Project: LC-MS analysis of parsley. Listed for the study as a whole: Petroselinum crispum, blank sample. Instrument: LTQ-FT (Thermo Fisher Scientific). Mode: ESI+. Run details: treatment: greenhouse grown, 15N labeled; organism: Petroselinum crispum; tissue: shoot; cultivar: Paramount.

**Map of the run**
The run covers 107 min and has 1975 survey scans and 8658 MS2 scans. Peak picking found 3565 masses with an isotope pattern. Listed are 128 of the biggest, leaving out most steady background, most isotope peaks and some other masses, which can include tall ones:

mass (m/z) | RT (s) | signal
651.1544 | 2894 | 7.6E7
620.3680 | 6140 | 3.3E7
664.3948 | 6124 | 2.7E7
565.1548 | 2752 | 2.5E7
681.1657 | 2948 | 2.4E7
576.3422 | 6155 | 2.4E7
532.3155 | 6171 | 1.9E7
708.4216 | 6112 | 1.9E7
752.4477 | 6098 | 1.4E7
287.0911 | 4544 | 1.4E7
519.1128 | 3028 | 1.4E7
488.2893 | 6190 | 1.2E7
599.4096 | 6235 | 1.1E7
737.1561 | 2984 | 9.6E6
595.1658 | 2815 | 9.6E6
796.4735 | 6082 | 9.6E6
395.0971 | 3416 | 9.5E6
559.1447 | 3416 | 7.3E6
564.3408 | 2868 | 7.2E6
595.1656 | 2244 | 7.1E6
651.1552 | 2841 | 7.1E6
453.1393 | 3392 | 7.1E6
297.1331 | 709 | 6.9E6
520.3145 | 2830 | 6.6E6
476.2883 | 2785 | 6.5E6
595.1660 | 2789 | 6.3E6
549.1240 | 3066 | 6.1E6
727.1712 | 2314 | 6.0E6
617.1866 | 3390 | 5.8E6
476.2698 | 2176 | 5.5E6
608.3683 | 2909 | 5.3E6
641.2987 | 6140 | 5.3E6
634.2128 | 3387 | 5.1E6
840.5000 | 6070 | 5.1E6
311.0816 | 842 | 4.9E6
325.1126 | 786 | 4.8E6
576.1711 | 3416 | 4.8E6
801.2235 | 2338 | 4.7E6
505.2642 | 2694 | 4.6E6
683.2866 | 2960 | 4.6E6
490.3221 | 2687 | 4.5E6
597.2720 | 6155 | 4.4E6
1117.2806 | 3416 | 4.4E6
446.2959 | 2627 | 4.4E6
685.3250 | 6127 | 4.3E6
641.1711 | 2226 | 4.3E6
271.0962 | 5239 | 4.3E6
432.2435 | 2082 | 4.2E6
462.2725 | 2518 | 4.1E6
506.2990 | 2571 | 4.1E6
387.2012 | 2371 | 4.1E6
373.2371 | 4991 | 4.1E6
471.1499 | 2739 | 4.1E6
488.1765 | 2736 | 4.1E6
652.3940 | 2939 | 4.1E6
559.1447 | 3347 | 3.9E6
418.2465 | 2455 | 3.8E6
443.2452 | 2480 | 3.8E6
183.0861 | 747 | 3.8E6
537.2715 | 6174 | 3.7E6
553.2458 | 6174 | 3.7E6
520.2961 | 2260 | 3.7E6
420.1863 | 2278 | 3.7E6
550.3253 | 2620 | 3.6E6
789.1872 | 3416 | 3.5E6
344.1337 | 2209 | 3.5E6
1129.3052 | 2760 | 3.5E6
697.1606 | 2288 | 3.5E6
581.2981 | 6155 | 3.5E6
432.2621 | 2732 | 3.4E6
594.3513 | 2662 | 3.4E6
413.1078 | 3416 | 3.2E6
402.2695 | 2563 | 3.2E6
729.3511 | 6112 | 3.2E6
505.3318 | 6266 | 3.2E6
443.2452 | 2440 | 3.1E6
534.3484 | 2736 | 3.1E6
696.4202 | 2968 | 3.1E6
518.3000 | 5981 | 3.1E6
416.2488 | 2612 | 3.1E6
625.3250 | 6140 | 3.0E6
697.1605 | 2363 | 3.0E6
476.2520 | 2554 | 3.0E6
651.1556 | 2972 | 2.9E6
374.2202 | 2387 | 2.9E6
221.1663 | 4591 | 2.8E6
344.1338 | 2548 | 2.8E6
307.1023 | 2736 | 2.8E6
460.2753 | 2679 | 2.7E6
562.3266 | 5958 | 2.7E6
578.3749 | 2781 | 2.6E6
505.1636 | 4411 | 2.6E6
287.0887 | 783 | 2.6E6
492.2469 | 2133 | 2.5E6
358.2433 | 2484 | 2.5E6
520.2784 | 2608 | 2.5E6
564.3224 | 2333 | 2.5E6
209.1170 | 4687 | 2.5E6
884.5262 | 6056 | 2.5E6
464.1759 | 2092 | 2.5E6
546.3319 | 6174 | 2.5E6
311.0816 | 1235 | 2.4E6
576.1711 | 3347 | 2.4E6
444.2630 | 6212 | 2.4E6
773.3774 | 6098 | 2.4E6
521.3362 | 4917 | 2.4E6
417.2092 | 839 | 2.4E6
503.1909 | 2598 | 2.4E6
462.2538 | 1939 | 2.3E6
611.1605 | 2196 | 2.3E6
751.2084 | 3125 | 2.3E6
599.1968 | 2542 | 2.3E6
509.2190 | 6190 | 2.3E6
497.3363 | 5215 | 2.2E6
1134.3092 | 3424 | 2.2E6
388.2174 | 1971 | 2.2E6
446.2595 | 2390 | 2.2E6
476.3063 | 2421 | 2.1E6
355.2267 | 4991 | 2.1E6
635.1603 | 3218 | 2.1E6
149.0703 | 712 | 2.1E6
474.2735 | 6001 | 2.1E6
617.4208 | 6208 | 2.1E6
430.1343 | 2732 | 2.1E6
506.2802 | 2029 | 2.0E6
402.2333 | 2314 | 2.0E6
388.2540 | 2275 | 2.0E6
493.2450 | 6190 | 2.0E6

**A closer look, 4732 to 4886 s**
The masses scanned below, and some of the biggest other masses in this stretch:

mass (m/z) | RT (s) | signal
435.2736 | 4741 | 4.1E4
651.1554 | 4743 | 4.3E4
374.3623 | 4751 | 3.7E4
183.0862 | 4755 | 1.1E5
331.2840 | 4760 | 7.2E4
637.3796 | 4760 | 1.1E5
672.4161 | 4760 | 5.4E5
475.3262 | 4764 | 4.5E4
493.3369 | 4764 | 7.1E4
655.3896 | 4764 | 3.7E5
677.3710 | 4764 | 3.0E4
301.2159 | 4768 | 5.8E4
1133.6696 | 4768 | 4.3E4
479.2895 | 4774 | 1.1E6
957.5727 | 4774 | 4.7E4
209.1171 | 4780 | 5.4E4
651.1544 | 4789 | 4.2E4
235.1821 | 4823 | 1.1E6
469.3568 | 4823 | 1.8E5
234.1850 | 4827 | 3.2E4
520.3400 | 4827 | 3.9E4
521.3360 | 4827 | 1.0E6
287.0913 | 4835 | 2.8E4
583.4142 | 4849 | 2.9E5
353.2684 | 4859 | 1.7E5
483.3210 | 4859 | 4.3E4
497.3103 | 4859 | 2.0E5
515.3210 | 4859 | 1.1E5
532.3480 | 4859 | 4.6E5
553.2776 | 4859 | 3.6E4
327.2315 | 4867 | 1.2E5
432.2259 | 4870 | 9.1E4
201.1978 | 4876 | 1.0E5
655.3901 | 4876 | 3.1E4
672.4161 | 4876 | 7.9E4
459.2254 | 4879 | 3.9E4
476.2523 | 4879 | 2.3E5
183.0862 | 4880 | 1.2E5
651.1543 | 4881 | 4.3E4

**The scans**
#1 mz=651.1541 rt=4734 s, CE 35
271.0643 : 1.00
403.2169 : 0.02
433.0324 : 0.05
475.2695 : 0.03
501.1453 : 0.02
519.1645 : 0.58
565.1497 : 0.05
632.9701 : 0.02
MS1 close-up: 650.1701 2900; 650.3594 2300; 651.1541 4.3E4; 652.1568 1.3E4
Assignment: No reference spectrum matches. Candidate ion formulas, none certain: C33H33O10P2+ 0.18.

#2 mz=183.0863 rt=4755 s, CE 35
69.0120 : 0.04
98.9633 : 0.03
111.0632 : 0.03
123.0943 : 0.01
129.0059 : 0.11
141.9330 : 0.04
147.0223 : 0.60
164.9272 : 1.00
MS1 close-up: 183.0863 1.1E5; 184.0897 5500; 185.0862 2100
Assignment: Best ion formula, uncertain: C6H15O6+. Much of the strong signal is not assigned to this ion.

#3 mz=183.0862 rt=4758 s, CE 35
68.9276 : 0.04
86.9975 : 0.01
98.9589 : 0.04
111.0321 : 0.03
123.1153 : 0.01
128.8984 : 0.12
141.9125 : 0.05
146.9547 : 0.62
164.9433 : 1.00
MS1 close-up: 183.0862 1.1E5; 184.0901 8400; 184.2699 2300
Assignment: Best ion formula, uncertain: C6H15O6+. Much of the strong signal is not assigned to this ion.

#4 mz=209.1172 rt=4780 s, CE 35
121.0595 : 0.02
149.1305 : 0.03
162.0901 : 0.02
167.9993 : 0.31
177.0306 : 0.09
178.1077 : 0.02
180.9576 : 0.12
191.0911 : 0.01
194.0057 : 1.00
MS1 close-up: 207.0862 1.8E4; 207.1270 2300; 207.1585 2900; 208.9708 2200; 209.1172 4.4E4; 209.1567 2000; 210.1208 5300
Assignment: Best ion formula, uncertain: C12H17O3+. Much of the strong signal is not assigned to this ion.

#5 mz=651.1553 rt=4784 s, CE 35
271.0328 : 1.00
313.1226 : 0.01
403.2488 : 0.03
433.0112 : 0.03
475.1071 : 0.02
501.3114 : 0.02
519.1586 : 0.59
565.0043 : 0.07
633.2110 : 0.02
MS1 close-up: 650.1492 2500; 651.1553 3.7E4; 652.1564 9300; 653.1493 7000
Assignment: Ion formula C29H31O17+; adduct and structure open. This scan alone may not settle the call. Much of the strong signal is not assigned to this ion.

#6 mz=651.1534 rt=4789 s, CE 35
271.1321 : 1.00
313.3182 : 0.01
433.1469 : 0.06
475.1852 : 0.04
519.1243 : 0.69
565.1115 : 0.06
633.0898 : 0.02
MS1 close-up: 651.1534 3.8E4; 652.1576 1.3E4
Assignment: Ion formula C29H31O17+; adduct and structure open. This scan alone may not settle the call. Estimated probability 0.98.

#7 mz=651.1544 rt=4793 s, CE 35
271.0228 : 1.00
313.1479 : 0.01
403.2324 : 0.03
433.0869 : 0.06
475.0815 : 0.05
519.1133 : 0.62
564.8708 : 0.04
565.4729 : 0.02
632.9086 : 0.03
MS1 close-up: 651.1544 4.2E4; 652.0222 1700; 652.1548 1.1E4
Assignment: Ion formula C29H31O17+; adduct and structure open. This scan alone may not settle the call. Estimated probability 0.97.

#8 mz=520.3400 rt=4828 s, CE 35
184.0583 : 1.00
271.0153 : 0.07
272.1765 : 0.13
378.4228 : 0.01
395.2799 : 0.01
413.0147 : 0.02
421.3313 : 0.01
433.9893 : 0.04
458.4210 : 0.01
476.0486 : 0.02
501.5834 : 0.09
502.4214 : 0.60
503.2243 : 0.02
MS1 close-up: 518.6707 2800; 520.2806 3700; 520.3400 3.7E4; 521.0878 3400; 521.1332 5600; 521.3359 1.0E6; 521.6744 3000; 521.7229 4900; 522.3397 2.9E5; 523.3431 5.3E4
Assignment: Best ion formula, uncertain: C26H51NO7P+. This scan alone may not settle the call.

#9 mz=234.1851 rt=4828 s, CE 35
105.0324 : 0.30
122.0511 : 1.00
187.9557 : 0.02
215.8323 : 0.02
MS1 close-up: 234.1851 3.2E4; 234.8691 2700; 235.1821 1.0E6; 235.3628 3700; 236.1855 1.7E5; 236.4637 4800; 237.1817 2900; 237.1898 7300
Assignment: Best ion formula, uncertain: C15H24NO+. Much of the strong signal is not assigned to this ion.

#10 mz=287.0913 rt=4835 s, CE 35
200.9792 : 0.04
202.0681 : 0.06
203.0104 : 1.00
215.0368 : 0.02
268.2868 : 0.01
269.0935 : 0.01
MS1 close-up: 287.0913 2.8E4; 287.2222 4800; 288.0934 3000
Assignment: Best ion formula, uncertain: C16H15O5+. This scan alone may not settle the call. Much of the strong signal is not assigned to this ion.

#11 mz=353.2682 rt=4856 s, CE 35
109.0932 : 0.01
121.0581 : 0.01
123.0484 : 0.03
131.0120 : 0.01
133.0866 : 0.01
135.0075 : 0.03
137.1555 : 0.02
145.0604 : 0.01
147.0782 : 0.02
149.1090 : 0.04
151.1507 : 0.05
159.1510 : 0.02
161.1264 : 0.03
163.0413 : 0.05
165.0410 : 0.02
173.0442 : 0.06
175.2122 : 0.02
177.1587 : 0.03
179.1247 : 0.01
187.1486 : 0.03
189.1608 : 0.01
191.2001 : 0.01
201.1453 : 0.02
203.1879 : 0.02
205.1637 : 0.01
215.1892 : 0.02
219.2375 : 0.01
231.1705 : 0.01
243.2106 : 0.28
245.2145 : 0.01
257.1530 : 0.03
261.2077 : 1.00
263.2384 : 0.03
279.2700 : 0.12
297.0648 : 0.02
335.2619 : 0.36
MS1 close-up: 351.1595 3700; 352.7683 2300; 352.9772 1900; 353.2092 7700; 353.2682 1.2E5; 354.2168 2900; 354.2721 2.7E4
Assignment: Best ion formula, uncertain: C21H37O4+.

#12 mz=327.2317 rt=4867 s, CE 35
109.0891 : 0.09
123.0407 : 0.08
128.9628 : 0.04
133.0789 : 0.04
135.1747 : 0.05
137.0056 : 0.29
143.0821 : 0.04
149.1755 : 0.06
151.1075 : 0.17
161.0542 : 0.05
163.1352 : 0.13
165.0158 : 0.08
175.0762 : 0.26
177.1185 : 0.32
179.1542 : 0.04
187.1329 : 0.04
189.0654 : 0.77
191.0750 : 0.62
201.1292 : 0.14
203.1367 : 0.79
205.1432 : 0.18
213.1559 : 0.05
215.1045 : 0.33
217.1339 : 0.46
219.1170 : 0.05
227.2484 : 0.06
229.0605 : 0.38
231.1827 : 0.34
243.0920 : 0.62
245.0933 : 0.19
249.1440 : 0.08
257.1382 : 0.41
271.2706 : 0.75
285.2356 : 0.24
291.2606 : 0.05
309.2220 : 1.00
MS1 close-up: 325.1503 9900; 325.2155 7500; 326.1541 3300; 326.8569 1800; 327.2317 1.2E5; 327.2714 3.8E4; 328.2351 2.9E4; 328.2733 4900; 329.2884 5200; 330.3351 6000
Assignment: Best ion formula, uncertain: C22H31O2+. Much of the strong signal is not assigned to this ion.

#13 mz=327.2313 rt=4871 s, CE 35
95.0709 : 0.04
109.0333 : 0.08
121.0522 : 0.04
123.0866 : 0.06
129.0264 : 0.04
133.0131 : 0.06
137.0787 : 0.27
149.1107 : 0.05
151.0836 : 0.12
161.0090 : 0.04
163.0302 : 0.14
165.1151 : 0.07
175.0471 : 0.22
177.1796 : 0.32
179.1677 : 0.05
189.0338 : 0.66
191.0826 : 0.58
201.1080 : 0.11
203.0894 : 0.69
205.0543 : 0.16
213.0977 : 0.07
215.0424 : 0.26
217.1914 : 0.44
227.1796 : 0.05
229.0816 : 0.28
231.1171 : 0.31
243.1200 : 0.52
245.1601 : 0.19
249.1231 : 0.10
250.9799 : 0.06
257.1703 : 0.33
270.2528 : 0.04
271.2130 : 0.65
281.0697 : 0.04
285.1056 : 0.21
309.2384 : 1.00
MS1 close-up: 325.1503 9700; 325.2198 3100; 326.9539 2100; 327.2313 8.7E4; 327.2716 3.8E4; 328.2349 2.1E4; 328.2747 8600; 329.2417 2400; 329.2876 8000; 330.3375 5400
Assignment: Best ion formula, uncertain: C22H31O2+. This scan alone may not settle the call. Much of the strong signal is not assigned to this ion.

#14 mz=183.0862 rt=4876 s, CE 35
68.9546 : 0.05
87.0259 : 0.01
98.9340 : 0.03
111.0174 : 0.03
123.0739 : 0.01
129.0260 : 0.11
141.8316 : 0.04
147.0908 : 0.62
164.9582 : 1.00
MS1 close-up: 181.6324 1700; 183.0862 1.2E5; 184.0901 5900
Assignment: Best ion formula, uncertain: C6H15O6+. Much of the strong signal is not assigned to this ion.

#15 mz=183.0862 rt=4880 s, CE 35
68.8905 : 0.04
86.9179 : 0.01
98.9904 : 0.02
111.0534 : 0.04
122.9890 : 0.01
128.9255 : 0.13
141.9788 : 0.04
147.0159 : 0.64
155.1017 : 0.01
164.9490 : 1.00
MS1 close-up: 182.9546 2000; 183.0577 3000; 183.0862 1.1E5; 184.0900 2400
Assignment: Best ion formula, uncertain: C6H15O6+. Much of the strong signal is not assigned to this ion.

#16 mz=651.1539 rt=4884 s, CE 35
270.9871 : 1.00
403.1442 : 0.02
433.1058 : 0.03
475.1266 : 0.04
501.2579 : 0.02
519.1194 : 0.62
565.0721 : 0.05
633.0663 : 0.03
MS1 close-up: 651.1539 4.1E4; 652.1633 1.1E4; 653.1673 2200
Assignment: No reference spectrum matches. Candidate ion formulas, none certain: C23H32N4O16P+ 0.19.

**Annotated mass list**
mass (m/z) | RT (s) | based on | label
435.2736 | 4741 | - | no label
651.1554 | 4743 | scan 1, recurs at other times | no label (perhaps background, or a peak's tail)
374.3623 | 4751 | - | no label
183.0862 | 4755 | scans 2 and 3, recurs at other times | tentatively C6H15O6+ (the spectrum may be mixed) (perhaps background, or a peak's tail)
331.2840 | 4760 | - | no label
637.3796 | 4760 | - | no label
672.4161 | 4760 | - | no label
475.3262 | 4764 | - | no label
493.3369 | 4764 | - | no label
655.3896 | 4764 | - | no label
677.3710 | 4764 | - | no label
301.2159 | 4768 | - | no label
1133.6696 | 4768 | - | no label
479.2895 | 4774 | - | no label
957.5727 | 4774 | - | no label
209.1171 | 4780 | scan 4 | tentatively C12H17O3+ (the spectrum may be mixed)
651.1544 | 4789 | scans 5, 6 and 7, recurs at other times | probably C29H31O17+ (the spectrum may be mixed) (perhaps background, or a peak's tail)
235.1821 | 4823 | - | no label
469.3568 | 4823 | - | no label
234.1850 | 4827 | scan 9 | tentatively C15H24NO+ (the spectrum may be mixed)
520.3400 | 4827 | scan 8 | tentatively C26H51NO7P+
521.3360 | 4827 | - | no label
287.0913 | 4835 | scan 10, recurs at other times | tentatively C16H15O5+ (the spectrum may be mixed) (perhaps background, or a peak's tail)
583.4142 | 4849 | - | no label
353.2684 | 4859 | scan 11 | tentatively C21H37O4+
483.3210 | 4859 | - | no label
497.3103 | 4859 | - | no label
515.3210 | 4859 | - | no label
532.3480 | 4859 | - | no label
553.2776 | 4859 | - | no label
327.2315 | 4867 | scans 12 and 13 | tentatively C22H31O2+ (the spectrum may be mixed)
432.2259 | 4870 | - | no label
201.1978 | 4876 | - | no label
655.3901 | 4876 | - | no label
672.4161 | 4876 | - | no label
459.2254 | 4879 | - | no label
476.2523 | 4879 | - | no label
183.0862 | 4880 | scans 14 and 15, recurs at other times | tentatively C6H15O6+ (the spectrum may be mixed) (perhaps background, or a peak's tail)
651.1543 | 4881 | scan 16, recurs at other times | no label (perhaps background, or a peak's tail)